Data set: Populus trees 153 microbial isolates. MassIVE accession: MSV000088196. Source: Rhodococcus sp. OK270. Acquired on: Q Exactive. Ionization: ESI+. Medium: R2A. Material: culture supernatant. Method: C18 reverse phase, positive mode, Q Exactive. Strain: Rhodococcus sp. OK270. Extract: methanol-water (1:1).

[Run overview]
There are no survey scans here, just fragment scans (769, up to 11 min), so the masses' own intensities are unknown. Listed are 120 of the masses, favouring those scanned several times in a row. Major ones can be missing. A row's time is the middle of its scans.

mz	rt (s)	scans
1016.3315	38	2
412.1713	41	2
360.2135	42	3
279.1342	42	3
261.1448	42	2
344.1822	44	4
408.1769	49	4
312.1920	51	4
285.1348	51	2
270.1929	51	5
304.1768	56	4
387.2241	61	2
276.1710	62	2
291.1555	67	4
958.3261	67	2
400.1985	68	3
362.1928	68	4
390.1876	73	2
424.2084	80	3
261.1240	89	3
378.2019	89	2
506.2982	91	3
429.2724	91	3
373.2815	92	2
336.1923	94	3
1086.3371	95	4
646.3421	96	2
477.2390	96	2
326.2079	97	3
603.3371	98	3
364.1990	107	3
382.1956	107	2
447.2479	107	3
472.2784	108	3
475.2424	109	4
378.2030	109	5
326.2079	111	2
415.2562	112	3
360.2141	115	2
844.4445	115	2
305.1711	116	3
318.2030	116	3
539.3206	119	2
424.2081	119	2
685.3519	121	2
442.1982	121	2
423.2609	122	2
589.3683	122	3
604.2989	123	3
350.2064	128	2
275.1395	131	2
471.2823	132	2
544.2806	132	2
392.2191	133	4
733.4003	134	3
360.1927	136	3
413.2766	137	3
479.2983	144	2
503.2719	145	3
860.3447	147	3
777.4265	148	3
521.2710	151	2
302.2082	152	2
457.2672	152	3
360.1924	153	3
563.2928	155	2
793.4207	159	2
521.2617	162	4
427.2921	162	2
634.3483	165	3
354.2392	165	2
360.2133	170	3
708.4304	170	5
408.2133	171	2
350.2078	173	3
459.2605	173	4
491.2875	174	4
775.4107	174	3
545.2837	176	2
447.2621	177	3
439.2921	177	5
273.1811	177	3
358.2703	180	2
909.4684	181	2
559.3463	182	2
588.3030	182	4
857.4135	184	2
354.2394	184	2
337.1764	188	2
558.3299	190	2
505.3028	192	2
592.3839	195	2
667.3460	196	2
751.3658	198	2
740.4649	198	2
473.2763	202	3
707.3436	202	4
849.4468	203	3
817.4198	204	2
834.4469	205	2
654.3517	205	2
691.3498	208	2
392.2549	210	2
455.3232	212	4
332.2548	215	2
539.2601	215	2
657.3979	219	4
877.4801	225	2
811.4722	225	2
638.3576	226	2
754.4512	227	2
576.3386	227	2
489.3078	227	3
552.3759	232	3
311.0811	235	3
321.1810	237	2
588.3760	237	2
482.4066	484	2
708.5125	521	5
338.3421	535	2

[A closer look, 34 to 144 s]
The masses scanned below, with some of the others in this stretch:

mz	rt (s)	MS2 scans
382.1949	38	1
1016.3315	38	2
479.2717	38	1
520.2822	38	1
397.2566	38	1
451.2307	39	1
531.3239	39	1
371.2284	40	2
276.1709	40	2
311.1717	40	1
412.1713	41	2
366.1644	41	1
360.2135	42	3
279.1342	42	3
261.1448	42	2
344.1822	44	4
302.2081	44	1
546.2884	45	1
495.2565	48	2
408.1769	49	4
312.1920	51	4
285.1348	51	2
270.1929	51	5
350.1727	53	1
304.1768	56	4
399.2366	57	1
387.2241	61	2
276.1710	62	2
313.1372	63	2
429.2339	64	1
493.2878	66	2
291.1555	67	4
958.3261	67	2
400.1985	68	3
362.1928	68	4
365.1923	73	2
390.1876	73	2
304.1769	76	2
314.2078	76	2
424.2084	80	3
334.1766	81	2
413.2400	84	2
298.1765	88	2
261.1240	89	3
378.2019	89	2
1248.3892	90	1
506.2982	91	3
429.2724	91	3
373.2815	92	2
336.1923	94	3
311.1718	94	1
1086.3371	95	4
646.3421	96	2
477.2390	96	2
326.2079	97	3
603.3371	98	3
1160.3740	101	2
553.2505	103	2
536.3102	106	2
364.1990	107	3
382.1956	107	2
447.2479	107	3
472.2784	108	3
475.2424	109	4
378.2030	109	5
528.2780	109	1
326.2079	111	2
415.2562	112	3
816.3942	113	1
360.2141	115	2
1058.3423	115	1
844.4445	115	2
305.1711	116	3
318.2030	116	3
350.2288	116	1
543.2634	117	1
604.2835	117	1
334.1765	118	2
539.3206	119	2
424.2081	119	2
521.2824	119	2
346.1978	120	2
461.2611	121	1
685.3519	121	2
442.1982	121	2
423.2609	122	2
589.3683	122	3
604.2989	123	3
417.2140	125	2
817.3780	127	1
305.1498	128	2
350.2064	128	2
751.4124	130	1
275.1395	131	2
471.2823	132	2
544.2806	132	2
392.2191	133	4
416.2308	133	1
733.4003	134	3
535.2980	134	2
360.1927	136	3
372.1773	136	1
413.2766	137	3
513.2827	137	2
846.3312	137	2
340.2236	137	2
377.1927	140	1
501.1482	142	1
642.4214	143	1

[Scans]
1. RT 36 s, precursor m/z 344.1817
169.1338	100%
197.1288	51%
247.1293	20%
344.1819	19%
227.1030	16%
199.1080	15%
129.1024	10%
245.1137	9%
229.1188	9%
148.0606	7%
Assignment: Tentatively Pro-Val-Glu, CC(C)C(NC(=O)C1CCCN1)C(=O)NC(CCC(=O)O)C(=O)O or a related isomer (C15H25N3O6, [M+H]+).
Annotated peaks:
  344.1819 C15H26N3O6+ (precursor)
  247.1293 C10H19N2O5+ (loss of C5H7NO)
  245.1137 C10H17N2O5+ (loss of C5H9NO)
  229.1188 C10H17N2O4+ (loss of C5H9NO2)
  227.1030 C10H15N2O4+ (loss of C5H11NO2)
  199.1080 C9H15N2O3+ (loss of C6H11NO3)
  197.1288 C10H17N2O2+ (loss of C5H9NO4)
  169.1338 C9H17N2O+ (loss of C6H9NO5)
  148.0606 C5H10NO4+ (loss of C10H16N2O2)

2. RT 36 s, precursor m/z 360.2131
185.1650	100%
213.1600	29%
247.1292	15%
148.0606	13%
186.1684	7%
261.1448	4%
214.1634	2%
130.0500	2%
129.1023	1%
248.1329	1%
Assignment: Likely formula C16H29N3O6 ([M+H]+, ion C16H30N3O6+). Likely class: Polypeptides.
Chance of each structure for C16H29N3O6 [M+H]+:
  Leu-Val-Glu, CC(C)CC(N)C(=O)NC(C(=O)NC(CCC(=O)O)C(=O)O)C(C)C 7%
  Ile-Val-Glu, CCC(C)C(N)C(=O)NC(C(=O)NC(CCC(=O)O)C(=O)O)C(C)C 5%
  something else 88%
Annotated peaks:
  261.1448 C11H21N2O5+ (loss of C5H9NO)
  247.1292 C10H19N2O5+ (loss of C6H11NO)
  213.1600 C11H21N2O2+ (loss of C5H9NO4)
  185.1650 C10H21N2O+ (loss of C6H9NO5)
  148.0606 C5H10NO4+

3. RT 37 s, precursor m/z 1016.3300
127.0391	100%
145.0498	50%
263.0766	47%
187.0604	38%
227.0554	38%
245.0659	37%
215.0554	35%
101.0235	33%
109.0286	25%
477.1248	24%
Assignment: Small ions: 145.0498 C6H9O4+, 127.0391 C6H7O3+, 109.0286 C6H5O2+, 101.0235 C4H5O3+.

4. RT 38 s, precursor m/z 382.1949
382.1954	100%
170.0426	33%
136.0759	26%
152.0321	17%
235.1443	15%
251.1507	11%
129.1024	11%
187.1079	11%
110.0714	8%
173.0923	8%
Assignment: Comes out with scan 2, and the two masses fit one molecule, C16H29N3O6, as [M+H]+ there and [M+Na]+ here. That would make the ion C16H29N3NaO6+.
Annotated peaks:
  382.1954 C16H29N3NaO6+ (precursor)
  235.1443 C13H19N2O2+
  187.1079 C8H15N2O3+ (loss of C8H14NNaO3)
  173.0923 C7H13N2O3+
  170.0426 C5H9NNaO4+
  152.0321 C5H7NNaO3+
  136.0759 C8H10NO+
  110.0714 C5H8N3+

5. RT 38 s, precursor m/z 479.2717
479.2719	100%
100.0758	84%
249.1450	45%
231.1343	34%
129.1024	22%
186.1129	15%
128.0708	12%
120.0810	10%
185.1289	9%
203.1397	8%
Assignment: Best ion formula, uncertain: C20H39N4O9+.
Annotated peaks:
  479.2719 C20H39N4O9+ (precursor)
  249.1450 C10H21N2O5+
  231.1343 C10H19N2O4+
  203.1397 C9H19N2O3+
  186.1129 C9H16NO3+
  185.1289 C9H17N2O2+
  128.0708 C6H10NO2+
  100.0758 C5H10NO+

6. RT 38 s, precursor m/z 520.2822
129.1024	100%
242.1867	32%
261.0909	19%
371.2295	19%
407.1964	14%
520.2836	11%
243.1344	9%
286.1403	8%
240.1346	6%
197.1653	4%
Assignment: Likely formula C22H41N5O7S ([M+H]+, ion C22H42N5O7S+).
Annotated peaks:
  520.2836 C22H42N5O7S+ (precursor)
  407.1964 C16H31N4O6S+ (loss of C6H11NO)
  371.2295 C17H31N4O5+ (loss of C5H11NO2S)
  286.1403 C12H20N3O5+
  243.1344 C11H19N2O4+
  242.1867 C12H24N3O2+
  240.1346 C11H18N3O3+
  197.1653 C11H21N2O+

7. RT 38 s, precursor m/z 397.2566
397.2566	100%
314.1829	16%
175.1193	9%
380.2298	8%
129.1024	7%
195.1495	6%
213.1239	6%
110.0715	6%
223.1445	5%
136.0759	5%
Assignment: Likely formula C18H32N6O4 ([M+H]+, ion C18H33N6O4+).
Annotated peaks:
  397.2566 C18H33N6O4+ (precursor)
  380.2298 C18H30N5O4+ (loss of NH3)
  314.1829 C13H24N5O4+ (loss of C5H9N)
  223.1445 C12H19N2O2+ (loss of C6H14N4O2)
  213.1239 C10H17N2O3+ (loss of C8H16N4O)
  195.1495 C11H19N2O+
  175.1193 C6H15N4O2+
  136.0759 C8H10NO+
  110.0715 C5H8N3+

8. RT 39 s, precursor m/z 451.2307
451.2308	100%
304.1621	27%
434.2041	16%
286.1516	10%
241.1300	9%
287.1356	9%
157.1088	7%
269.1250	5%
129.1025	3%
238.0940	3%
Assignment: Tentatively Arg-Glu-Phe, NC(N)=NCCCC(N)C(=O)NC(CCC(=O)O)C(=O)NC(Cc1ccccc1)C(=O)O or a related isomer (C20H30N6O6, [M+H]+).
Chance of each structure for C20H30N6O6 [M+H]+:
  Arg-Glu-Phe, NC(N)=NCCCC(N)C(=O)NC(CCC(=O)O)C(=O)NC(Cc1ccccc1)C(=O)O 22%
  something else 78%
Annotated peaks:
  451.2308 C20H31N6O6+ (precursor)
  434.2041 C20H28N5O6+ (loss of NH3)
  304.1621 C11H22N5O5+ (loss of C9H9NO)
  287.1356 C11H19N4O5+ (loss of C9H12N2O)
  286.1516 C11H20N5O4+ (loss of C9H11NO2)
  269.1250 C11H17N4O4+ (loss of C9H14N2O2)
  241.1300 C10H17N4O3+
  238.0940 C9H12N5O3+
  157.1088 C6H13N4O+

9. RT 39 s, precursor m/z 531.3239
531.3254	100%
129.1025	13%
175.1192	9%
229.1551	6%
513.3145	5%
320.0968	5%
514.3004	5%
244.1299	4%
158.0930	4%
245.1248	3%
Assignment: Ion C22H43N8O7+; neutral C22H42N8O7, RDBE 6; structure open.
Annotated peaks:
  531.3254 C22H43N8O7+ (precursor)
  514.3004 C22H40N7O7+ (loss of NH3)
  513.3145 C22H41N8O6+ (loss of H2O)
  245.1248 C9H17N4O4+
  229.1551 C11H21N2O3+
  175.1192 C6H15N4O2+
  158.0930 C6H12N3O2+

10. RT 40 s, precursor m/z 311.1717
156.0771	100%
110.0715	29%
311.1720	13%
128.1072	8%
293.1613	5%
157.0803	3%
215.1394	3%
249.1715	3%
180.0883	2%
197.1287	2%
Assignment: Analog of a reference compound (CCCCC(=O)NC(Cc1c[nH]cn1)C(=O)O); mass difference +71.0371, +C3H5NO. That gives C14H22N4O4 ([M+H]+). The scaffold is a hypothesis.
Annotated peaks:
  311.1720 C14H23N4O4+ (precursor)
  293.1613 C14H21N4O3+ (loss of H2O)
  156.0771 C6H10N3O2+ (loss of C8H13NO2)
  128.1072 C7H14NO+ (loss of C7H9N3O3)
  110.0715 C5H8N3+

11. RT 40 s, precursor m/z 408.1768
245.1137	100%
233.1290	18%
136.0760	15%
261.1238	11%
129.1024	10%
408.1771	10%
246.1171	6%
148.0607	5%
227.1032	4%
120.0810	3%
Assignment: Tentatively Tyr-Pro-Glu, NC(Cc1ccc(O)cc1)C(=O)N1CCCC1C(=O)NC(CCC(=O)O)C(=O)O or a related isomer (C19H25N3O7, [M+H]+).
Chance of each structure for C19H25N3O7 [M+H]+:
  Tyr-Pro-Glu, NC(Cc1ccc(O)cc1)C(=O)N1CCCC1C(=O)NC(CCC(=O)O)C(=O)O 34%
  something else 66%
Annotated peaks:
  408.1771 C19H26N3O7+ (precursor)
  261.1238 C14H17N2O3+ (loss of C5H9NO4)
  245.1137 C10H17N2O5+ (loss of C9H9NO2)
  233.1290 C13H17N2O2+ (loss of C6H9NO5)
  148.0607 C5H10NO4+
  136.0760 C8H10NO+

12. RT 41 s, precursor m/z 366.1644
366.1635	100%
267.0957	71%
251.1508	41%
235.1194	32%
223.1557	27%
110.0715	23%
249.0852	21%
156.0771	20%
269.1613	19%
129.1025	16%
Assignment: Elutes with scan 1, and together they fit one molecule, C15H25N3O6, as [M+H]+ there and [M+Na]+ here. So this ion is probably C15H25N3NaO6+.
Chance of each structure for C15H25N3O6 [M+Na]+:
  Pro-Glu-Val, CC(C)C(NC(=O)C(CCC(=O)O)NC(=O)C1CCCN1)C(=O)O 49%
  something else 51%
Annotated peaks:
  366.1635 C15H25N3NaO6+ (precursor)
  267.0957 C10H16N2NaO5+ (loss of C5H9NO)
  249.0852 C10H14N2NaO4+ (loss of C5H11NO2)
  156.0771 C6H10N3O2+
  110.0715 C5H8N3+

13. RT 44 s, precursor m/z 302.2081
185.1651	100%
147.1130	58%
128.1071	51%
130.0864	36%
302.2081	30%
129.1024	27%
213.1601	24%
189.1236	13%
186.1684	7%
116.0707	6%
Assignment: Likely formula C14H27N3O4 ([M+H]+, ion C14H28N3O4+). This scan alone may not settle the call.
Annotated peaks:
  302.2081 C14H28N3O4+ (precursor)
  213.1601 C11H21N2O2+ (loss of C3H7NO2)
  189.1236 C8H17N2O3+ (loss of C6H11NO)
  185.1651 C10H21N2O+ (loss of C4H7NO3)
  147.1130 C6H15N2O2+ (loss of C8H13NO2)
  130.0864 C6H12NO2+ (loss of C8H16N2O2)
  128.1071 C7H14NO+ (loss of C7H14N2O3)
  116.0707 C5H10NO2+ (loss of C9H18N2O2)

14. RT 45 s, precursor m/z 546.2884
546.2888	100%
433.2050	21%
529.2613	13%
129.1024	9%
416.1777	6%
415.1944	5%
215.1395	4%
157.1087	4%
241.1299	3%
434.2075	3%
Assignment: The ion is C22H40N7O9+. Likely class: Polypeptides.
Annotated peaks:
  546.2888 C22H40N7O9+ (precursor)
  529.2613 C22H37N6O9+ (loss of NH3)
  433.2050 C16H29N6O8+ (loss of C6H11NO)
  416.1777 C16H26N5O8+ (loss of C6H14N2O)
  415.1944 C16H27N6O7+ (loss of C6H13NO2)
  241.1299 C10H17N4O3+
  215.1395 C10H19N2O3+
  157.1087 C6H13N4O+

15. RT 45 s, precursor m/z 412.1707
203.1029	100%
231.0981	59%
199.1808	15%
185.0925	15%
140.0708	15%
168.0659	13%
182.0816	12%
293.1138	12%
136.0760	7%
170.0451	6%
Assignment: Tentatively Thr-Glu-Tyr, CC(O)C(N)C(=O)NC(CCC(=O)O)C(=O)NC(Cc1ccc(O)cc1)C(=O)O or a related isomer (C18H25N3O8, [M+H]+).
Chance of each structure for C18H25N3O8 [M+H]+:
  Thr-Glu-Tyr, CC(O)C(N)C(=O)NC(CCC(=O)O)C(=O)NC(Cc1ccc(O)cc1)C(=O)O 25%
  something else 75%
Annotated peaks:
  293.1138 C14H17N2O5+ (loss of C4H9NO3)
  231.0981 C9H15N2O5+ (loss of C9H11NO3)
  203.1029 C8H15N2O4+
  185.0925 C8H13N2O3+
  182.0816 C9H12NO3+
  170.0451 C7H8NO4+
  168.0659 C8H10NO3+
  140.0708 C7H10NO2+
  136.0760 C8H10NO+

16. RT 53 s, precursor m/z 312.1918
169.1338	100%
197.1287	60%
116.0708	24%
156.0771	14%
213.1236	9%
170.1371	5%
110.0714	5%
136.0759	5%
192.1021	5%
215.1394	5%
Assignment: Tentatively Pro-Val-Pro, CC(C)C(NC(=O)C1CCCN1)C(=O)N1CCCC1C(=O)O or a related isomer (C15H25N3O4, [M+H]+). Likely class: Carboxylic acids and derivatives.
Chance of each structure for C15H25N3O4 [M+H]+:
  Pro-Val-Pro, CC(C)C(NC(=O)C1CCCN1)C(=O)N1CCCC1C(=O)O 42%
  Val-pro-pro, CC(C)C(N)C(=O)N1CCCC1C(=O)N1CCCC1C(=O)O 11%
  something else 47%
Annotated peaks:
  215.1394 C10H19N2O3+ (loss of C5H7NO)
  213.1236 C10H17N2O3+ (loss of C5H9NO)
  197.1287 C10H17N2O2+ (loss of C5H9NO2)
  192.1021 C11H14NO2+ (loss of C4H12N2O2)
  169.1338 C9H17N2O+ (loss of C6H9NO3)
  156.0771 C6H10N3O2+ (loss of C9H16O2)
  136.0759 C8H10NO+ (loss of C7H16N2O3)
  116.0708 C5H10NO2+ (loss of C10H16N2O2)
  110.0714 C5H8N3+

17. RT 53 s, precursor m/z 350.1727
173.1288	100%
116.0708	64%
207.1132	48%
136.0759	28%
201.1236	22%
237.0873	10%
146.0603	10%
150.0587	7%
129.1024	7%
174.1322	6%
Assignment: Likely formula C14H27N3O5S ([M+H]+, ion C14H28N3O5S+). Likely class: Carboxylic acids and derivatives.
Chance of each structure for C14H27N3O5S [M+H]+:
  Thr-Val-Met, CSCCC(NC(=O)C(NC(=O)C(N)C(C)O)C(C)C)C(=O)O 15%
  something else 85%
Annotated peaks:
  207.1132 C11H15N2O2+
  201.1236 C9H17N2O3+ (loss of C5H11NO2S)
  173.1288 C8H17N2O2+ (loss of C6H11NO3S)
  150.0587 C5H12NO2S+
  146.0603 C9H8NO+
  136.0759 C8H10NO+
  116.0708 C5H10NO2+

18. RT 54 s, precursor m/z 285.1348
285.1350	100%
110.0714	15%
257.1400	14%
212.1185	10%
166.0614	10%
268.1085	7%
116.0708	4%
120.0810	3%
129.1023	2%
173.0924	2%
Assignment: Tentatively CYCLO(-HIS-PHE), O=C1NC(Cc2cnc[nH]2)C(=O)NC1Cc1ccccc1 or a related isomer (C15H16N4O2, [M+H]+). Likely class: Carboxylic acids and derivatives.
Annotated peaks:
  285.1350 C15H17N4O2+ (precursor)
  268.1085 C15H14N3O2+ (loss of NH3)
  257.1400 C14H17N4O+ (loss of CO)
  212.1185 C13H14N3+ (loss of C2H3NO2)
  166.0614 C7H8N3O2+ (loss of C8H9N)
  116.0708 C5H10NO2+ (loss of C10H7N3)
  110.0714 C5H8N3+ (loss of C10H9NO2)

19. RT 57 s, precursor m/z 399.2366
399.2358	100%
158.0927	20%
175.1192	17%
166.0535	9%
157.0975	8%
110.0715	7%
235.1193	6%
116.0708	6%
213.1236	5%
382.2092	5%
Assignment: Likely formula C17H30N6O5 ([M+H]+, ion C17H31N6O5+). This scan alone may not settle the call.
Annotated peaks:
  399.2358 C17H31N6O5+ (precursor)
  382.2092 C17H28N5O5+ (loss of NH3)
  235.1193 C11H15N4O2+ (loss of C6H16N2O3)
  213.1236 C10H17N2O3+ (loss of C7H14N4O2)
  175.1192 C6H15N4O2+
  166.0535 C11H6N2+•
  158.0927 C6H12N3O2+
  157.0975 C7H13N2O2+
  116.0708 C5H10NO2+
  110.0715 C5H8N3+

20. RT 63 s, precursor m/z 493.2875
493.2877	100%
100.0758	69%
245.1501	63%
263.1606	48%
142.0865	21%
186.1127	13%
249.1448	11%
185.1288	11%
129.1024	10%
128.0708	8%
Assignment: Ranked ion formulas (unconfirmed): C21H41N4O9+, score 0.56. The first would be C21H40N4O9 as [M+H]+. Under C21H41N4O9+: fragments: 263.1606 C11H23N2O5+, 249.1448 C10H21N2O5+, 245.1501 C11H21N2O4+, 186.1127 C9H16NO3+, 185.1288 C9H17N2O2+, 142.0865 C7H12NO2+, 128.0708 C6H10NO2+, 100.0758 C5H10NO+.

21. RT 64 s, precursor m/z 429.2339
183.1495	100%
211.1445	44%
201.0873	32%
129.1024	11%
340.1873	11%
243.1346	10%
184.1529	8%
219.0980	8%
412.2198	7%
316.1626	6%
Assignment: Likely formula C19H32N4O7 ([M+H]+, ion C19H33N4O7+).
Annotated peaks:
  340.1873 C16H26N3O5+ (loss of C3H7NO2)
  243.1346 C11H19N2O4+ (loss of C8H14N2O3)
  219.0980 C8H15N2O5+
  211.1445 C11H19N2O2+
  201.0873 C8H13N2O4+
  183.1495 C10H19N2O+

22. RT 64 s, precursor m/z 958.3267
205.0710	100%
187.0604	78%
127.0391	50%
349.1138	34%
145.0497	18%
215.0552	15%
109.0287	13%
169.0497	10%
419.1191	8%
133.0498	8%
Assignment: Best ion formula, uncertain: C35H60NO29+.
Annotated peaks:
  419.1191 C17H23O12+
  349.1138 C14H21O10+
  215.0552 C9H11O6+
  205.0710 C8H13O6+
  187.0604 C8H11O5+
  169.0497 C8H9O4+
  145.0497 C6H9O4+
  133.0498 C5H9O4+
  127.0391 C6H7O3+
  109.0287 C6H5O2+

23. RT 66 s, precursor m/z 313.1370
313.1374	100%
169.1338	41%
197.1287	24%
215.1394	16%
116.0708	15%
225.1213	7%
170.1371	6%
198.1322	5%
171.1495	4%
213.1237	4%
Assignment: Likely formula C12H22N2O6 ([M+Na]+, ion C12H22N2NaO6+). Likely class: Carboxylic acids and derivatives. Another ion of the same compound would help confirm this.
Annotated peaks:
  313.1374 C12H22N2NaO6+ (precursor)
  225.1213 C9H18N2NaO3+ (loss of C3H4O3)
  215.1394 C10H19N2O3+ (loss of C2H3NaO3)
  213.1237 C10H17N2O3+ (loss of C2H5NaO3)
  197.1287 C10H17N2O2+ (loss of C2H5NaO4)
  171.1495 C9H19N2O+ (loss of C3H3NaO5)
  169.1338 C9H17N2O+ (loss of C3H5NaO5)
  116.0708 C5H10NO2+ (loss of C7H12NNaO4)

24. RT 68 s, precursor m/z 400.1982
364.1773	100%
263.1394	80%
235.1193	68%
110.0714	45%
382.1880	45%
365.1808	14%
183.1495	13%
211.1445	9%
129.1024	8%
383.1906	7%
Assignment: Tentatively NC(Cc1cnc[nH]1)C(=O)N1CCCC1C(=O)NC(Cc1ccccc1)C(=O)O or a related isomer (C20H25N5O4, [M+H]+). Likely class: Polypeptides.
Annotated peaks:
  382.1880 C20H24N5O3+ (loss of H2O)
  364.1773 C20H22N5O2+ (loss of 2 H2O)
  263.1394 C14H19N2O3+ (loss of C6H7N3O)
  235.1193 C11H15N4O2+ (loss of C9H11NO2)
  211.1445 C11H19N2O2+ (loss of C9H7N3O2)
  183.1495 C10H19N2O+
  110.0714 C5H8N3+

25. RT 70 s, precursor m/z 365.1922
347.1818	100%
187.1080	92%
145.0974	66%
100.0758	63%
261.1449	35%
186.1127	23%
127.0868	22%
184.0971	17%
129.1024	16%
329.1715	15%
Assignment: Likely formula C15H28N2O8 ([M+H]+, ion C15H29N2O8+). This scan alone may not settle the call.
Annotated peaks:
  347.1818 C15H27N2O7+ (loss of H2O)
  329.1715 C15H25N2O6+ (loss of 2 H2O)
  261.1449 C11H21N2O5+ (loss of C4H8O3)
  187.1080 C8H15N2O3+ (loss of C7H14O5)
  186.1127 C9H16NO3+ (loss of C6H13NO5)
  184.0971 C9H14NO3+ (loss of C6H15NO5)
  145.0974 C6H13N2O2+
  127.0868 C6H11N2O+
  100.0758 C5H10NO+

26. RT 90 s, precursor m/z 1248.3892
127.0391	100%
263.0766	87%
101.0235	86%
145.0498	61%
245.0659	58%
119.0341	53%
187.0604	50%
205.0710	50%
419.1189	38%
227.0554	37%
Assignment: Small ions: 145.0498 C6H9O4+, 127.0391 C6H7O3+, 119.0341 C4H7O4+, 101.0235 C4H5O3+.

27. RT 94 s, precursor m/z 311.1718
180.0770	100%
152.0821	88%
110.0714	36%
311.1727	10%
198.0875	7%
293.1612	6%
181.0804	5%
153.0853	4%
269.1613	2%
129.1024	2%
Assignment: Likely formula C14H22N4O4 ([M+H]+, ion C14H23N4O4+). Likely class: Carboxylic acids and derivatives.
Chance of each structure for C14H22N4O4 [M+H]+:
  CC(=O)NC(Cc1cnc[nH]1)C(=O)NC(CC(C)C)C(=O)O (in silico) 6%
  CCC(C)C(NC(=O)C(Cc1cnc[nH]1)NC(C)=O)C(=O)O (in silico) 5%
  something else 89%
Annotated peaks:
  311.1727 C14H23N4O4+ (precursor)
  293.1612 C14H21N4O3+ (loss of H2O)
  198.0875 C8H12N3O3+ (loss of C6H11NO)
  180.0770 C8H10N3O2+ (loss of C6H13NO2)
  152.0821 C7H10N3O+ (loss of C7H13NO3)
  110.0714 C5H8N3+

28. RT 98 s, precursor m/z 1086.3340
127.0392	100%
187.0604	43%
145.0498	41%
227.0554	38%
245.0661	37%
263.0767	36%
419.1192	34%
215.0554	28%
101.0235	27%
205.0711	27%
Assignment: Small ions: 145.0498 C6H9O4+, 127.0392 C6H7O3+, 101.0235 C4H5O3+.

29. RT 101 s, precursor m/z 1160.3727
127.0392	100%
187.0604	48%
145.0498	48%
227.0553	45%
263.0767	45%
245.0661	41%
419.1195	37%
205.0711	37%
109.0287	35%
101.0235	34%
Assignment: Small ions: 145.0498 C6H9O4+, 127.0392 C6H7O3+, 109.0287 C6H5O2+, 101.0235 C4H5O3+.

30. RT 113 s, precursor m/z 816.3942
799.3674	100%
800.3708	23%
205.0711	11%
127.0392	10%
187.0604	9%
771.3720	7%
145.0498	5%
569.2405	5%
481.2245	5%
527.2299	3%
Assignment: Neutral losses: NH3 to 799.3674. Small ions: 145.0498 C6H9O4+, 127.0392 C6H7O3+.

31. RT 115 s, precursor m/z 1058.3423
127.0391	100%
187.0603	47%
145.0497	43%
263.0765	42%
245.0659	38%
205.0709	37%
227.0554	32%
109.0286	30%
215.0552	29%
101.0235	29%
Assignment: Small ions: 145.0497 C6H9O4+, 127.0391 C6H7O3+, 109.0286 C6H5O2+, 101.0235 C4H5O3+.

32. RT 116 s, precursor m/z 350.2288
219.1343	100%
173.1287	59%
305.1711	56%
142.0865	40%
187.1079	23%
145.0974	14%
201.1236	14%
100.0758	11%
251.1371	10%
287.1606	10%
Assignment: Best ion formula, uncertain: C15H32N3O6+.
Chance of each structure for C15H31N3O6 [M+H]+:
  CCNC1CC(N)C(O)C(O)C1OC1OCC(C)(O)C(NC)C1O 13%
  something else 87%
Annotated peaks:
  305.1711 C13H25N2O6+ (loss of C2H7N)
  287.1606 C13H23N2O5+
  219.1343 C9H19N2O4+ (loss of C6H13NO2)
  201.1236 C9H17N2O3+ (loss of C6H15NO3)
  187.1079 C8H15N2O3+ (loss of C7H17NO3)
  173.1287 C8H17N2O2+ (loss of C7H15NO4)
  145.0974 C6H13N2O2+
  142.0865 C7H12NO2+
  100.0758 C5H10NO+

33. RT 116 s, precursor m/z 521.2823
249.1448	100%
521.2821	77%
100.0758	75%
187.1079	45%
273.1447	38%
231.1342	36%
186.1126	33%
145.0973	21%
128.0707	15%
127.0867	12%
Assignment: Best ion formula, uncertain: C22H41N4O10+.
Annotated peaks:
  521.2821 C22H41N4O10+ (precursor)
  273.1447 C12H21N2O5+
  249.1448 C10H21N2O5+
  231.1342 C10H19N2O4+
  187.1079 C8H15N2O3+
  186.1126 C9H16NO3+
  145.0973 C6H13N2O2+
  128.0707 C6H10NO2+
  127.0867 C6H11N2O+
  100.0758 C5H10NO+

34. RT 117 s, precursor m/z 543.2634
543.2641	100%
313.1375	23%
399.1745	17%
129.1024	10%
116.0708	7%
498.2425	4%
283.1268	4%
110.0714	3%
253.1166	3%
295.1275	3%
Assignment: Tentatively gamma-Glutamylleucine, CC(C)CC(NC(=O)CCC(N)C(=O)O)C(=O)O or a related isomer (C11H20N2O5, [2M+Na]+). Likely class: Carboxylic acids and derivatives. Another ion of the same compound would help confirm this.
Annotated peaks:
  543.2641 C22H40N4NaO10+ (precursor)
  498.2425 C21H37N3NaO9+ (loss of CH3NO)
  399.1745 C16H28N2NaO8+ (loss of C6H12N2O2)
  313.1375 C12H22N2NaO6+
  295.1275 C12H20N2NaO5+
  283.1268 C11H20N2NaO5+
  253.1166 C10H18N2NaO4+
  116.0708 C5H10NO2+
  110.0714 C5H8N3+

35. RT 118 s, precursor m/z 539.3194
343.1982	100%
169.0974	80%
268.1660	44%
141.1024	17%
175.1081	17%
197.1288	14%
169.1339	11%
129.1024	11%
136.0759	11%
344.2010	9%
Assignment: Best ion formula, uncertain: C25H43N6O7+. Another ion of the same compound would help confirm this.
Annotated peaks:
  343.1982 C15H27N4O5+ (loss of C10H16N2O2)
  268.1660 C13H22N3O3+
  197.1288 C10H17N2O2+
  175.1081 C7H15N2O3+
  169.1339 C9H17N2O+
  169.0974 C8H13N2O2+
  141.1024 C7H13N2O+
  136.0759 C8H10NO+

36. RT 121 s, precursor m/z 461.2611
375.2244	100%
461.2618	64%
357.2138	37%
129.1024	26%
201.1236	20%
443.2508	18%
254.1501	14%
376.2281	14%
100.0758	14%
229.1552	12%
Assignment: Likely formula C20H36N4O8 ([M+H]+, ion C20H37N4O8+).
Annotated peaks:
  461.2618 C20H37N4O8+ (precursor)
  443.2508 C20H35N4O7+ (loss of H2O)
  375.2244 C16H31N4O6+ (loss of C4H6O2)
  357.2138 C16H29N4O5+ (loss of C4H8O3)
  254.1501 C12H20N3O3+
  229.1552 C11H21N2O3+
  201.1236 C9H17N2O3+
  100.0758 C5H10NO+

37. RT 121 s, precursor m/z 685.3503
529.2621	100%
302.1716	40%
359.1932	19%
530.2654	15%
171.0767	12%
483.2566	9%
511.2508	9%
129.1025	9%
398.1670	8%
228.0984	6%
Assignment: Small ions: 171.0767 C7H11N2O3+.

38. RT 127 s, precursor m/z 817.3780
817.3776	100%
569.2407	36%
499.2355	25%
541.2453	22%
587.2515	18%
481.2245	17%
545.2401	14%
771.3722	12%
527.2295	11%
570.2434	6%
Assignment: Neutral losses: CH2O2 to 771.3722.

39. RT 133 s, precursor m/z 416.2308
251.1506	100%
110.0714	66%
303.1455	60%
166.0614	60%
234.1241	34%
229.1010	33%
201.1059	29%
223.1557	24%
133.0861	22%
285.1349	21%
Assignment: Small ions: 133.0861 C6H13O3+, 110.0714 C5H8N3+. Possible markers: 133.0861 (polyethylene glycol unit), 110.0714 (histidine immonium).

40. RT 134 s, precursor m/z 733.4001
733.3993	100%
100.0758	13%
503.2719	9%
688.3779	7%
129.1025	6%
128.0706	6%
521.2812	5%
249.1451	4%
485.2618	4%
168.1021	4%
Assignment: Neutral losses: CH3NO to 688.3779. Small ions: 128.0706 C6H10NO2+, 100.0758 C5H10NO+. Ranked ion formulas (unconfirmed): C35H58N4NaO11+, score 0.21; C41H57N4O6S+, score 0.09.

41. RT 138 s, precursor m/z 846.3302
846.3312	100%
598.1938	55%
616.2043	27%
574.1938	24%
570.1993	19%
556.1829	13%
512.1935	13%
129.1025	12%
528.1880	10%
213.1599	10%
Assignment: No confident match or formula.

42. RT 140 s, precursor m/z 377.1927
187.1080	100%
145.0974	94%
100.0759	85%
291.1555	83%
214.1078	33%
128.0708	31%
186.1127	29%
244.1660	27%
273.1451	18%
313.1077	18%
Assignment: Small ions: 145.0974 C6H13N2O2+, 128.0708 C6H10NO2+, 100.0759 C5H10NO+. Ranked ion formulas (unconfirmed): C16H29N2O8+, score 0.49; C17H33N2O3S2+, score 0.26.

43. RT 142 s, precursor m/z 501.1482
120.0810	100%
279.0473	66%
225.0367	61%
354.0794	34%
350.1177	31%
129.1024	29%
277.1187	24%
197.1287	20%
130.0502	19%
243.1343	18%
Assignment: Small ions: 130.0502 C5H8NO3+.

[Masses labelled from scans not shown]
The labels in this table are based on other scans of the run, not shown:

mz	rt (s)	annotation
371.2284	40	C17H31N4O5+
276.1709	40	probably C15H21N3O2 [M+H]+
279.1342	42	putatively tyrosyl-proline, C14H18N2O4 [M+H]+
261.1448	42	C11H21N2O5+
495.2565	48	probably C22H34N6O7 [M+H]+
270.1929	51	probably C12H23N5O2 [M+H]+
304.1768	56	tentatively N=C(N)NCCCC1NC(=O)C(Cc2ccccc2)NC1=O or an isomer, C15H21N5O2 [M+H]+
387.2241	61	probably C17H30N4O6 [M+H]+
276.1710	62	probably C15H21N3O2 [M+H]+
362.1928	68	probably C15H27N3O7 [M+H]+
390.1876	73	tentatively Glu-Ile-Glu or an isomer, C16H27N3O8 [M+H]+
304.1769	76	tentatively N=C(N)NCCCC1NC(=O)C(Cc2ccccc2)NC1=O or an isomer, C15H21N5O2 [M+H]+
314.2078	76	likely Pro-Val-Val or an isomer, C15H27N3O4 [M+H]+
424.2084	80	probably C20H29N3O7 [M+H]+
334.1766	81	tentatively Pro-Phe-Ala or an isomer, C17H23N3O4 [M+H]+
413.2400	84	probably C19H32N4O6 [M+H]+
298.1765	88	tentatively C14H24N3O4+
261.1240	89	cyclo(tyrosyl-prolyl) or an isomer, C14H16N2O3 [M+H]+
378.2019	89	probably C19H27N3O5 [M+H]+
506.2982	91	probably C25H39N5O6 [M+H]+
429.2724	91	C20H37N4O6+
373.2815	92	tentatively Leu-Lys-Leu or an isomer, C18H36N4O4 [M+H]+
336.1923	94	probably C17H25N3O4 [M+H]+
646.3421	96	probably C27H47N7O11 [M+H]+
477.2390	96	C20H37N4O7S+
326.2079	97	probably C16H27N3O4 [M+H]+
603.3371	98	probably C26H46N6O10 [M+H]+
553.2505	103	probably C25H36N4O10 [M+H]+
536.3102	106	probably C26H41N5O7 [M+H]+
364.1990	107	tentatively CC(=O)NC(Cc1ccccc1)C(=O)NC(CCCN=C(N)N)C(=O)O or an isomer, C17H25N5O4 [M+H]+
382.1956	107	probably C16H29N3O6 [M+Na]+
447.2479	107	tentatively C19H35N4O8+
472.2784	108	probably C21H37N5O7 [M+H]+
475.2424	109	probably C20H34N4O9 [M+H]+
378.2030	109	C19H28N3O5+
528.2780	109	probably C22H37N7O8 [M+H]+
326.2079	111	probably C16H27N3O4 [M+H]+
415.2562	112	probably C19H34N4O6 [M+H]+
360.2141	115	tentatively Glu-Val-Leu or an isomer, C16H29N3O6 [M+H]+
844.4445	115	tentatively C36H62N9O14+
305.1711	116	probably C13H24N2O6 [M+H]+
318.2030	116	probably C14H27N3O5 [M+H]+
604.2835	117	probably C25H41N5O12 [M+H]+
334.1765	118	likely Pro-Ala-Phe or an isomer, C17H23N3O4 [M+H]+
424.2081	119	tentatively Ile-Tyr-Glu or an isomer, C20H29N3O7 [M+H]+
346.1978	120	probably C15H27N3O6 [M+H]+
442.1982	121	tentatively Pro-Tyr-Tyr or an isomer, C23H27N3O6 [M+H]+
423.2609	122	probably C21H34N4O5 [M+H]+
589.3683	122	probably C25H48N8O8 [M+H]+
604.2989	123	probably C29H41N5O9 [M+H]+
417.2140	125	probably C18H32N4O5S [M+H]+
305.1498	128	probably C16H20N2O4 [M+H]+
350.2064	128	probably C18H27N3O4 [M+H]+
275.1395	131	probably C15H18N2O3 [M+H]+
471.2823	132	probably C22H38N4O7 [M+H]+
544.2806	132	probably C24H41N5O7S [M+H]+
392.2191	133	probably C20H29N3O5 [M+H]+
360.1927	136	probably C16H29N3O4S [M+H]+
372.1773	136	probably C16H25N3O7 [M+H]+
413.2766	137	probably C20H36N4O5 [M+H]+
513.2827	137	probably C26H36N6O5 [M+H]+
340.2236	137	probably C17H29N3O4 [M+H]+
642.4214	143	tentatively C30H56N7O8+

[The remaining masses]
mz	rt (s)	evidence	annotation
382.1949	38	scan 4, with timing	probably [M+Na]+ of the molecule that gives 360.2135 (C16H29N3O6)
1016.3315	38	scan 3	not assigned
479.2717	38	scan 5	tentatively C20H39N4O9+
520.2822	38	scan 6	probably C22H41N5O7S [M+H]+
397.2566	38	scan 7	probably C18H32N6O4 [M+H]+
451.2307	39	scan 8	tentatively Arg-Glu-Phe or an isomer, C20H30N6O6 [M+H]+
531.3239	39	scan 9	C22H43N8O7+
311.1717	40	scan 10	probably C14H22N4O4 [M+H]+
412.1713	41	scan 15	tentatively Thr-Glu-Tyr or an isomer, C18H25N3O8 [M+H]+
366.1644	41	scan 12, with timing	probably [M+Na]+ of the molecule that gives 344.1822 (tentatively Pro-Val-Glu or an isomer)
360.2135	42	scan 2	probably C16H29N3O6 [M+H]+
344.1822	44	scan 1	tentatively Pro-Val-Glu or an isomer, C15H25N3O6 [M+H]+
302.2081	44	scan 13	probably C14H27N3O4 [M+H]+
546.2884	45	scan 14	C22H40N7O9+
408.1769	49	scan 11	tentatively Tyr-Pro-Glu or an isomer, C19H25N3O7 [M+H]+
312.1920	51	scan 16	tentatively Pro-Val-Pro or an isomer, C15H25N3O4 [M+H]+
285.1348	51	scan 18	tentatively CYCLO(-HIS-PHE) or an isomer, C15H16N4O2 [M+H]+
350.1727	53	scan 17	probably C14H27N3O5S [M+H]+
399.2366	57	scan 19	probably C17H30N6O5 [M+H]+
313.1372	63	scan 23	probably C12H22N2O6 [M+Na]+
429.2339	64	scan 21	probably C19H32N4O7 [M+H]+
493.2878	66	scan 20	not assigned
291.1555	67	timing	probably [M+H]+ of the molecule that gives 313.1372 (C12H22N2O6)
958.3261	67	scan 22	tentatively C35H60NO29+
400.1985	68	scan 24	tentatively NC(Cc1cnc[nH]1)C(=O)N1CCCC1C(=O)NC(Cc1ccccc1)C(=O)O or an isomer, C20H25N5O4 [M+H]+
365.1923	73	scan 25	probably C15H28N2O8 [M+H]+
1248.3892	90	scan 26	not assigned
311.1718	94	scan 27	probably C14H22N4O4 [M+H]+
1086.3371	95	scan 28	not assigned
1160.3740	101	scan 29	not assigned
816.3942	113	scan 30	not assigned
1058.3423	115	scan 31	not assigned
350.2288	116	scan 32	tentatively C15H32N3O6+
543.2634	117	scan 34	tentatively gamma-Glutamylleucine or an isomer, C11H20N2O5 [2M+Na]+
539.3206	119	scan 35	tentatively C25H43N6O7+
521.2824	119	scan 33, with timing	probably [2M+H]+ of the molecule that gives 543.2634 (tentatively gamma-Glutamylleucine or an isomer)
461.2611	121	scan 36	probably C20H36N4O8 [M+H]+
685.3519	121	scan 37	not assigned
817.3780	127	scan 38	not assigned
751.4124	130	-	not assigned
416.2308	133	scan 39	not assigned
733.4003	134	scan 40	not assigned
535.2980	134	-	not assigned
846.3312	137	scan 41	not assigned
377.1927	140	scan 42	not assigned
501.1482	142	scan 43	not assigned

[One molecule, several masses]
- At 42 s, 2 masses probably come from one molecule, C16H29N3O6: 360.2135 [M+H]+ and 382.1949 [M+Na]+.
- At 44 s, 2 masses probably come from one molecule, tentatively Pro-Val-Glu or an isomer (C15H25N3O6): 344.1822 [M+H]+ and 366.1644 [M+Na]+.
- At 63 s, 2 masses probably come from one molecule, C12H22N2O6: 313.1372 [M+Na]+ and 291.1555 [M+H]+.
- At 117 s, 2 masses probably come from one molecule, tentatively gamma-Glutamylleucine or an isomer (C11H20N2O5): 543.2634 [2M+Na]+ and 521.2824 [2M+H]+.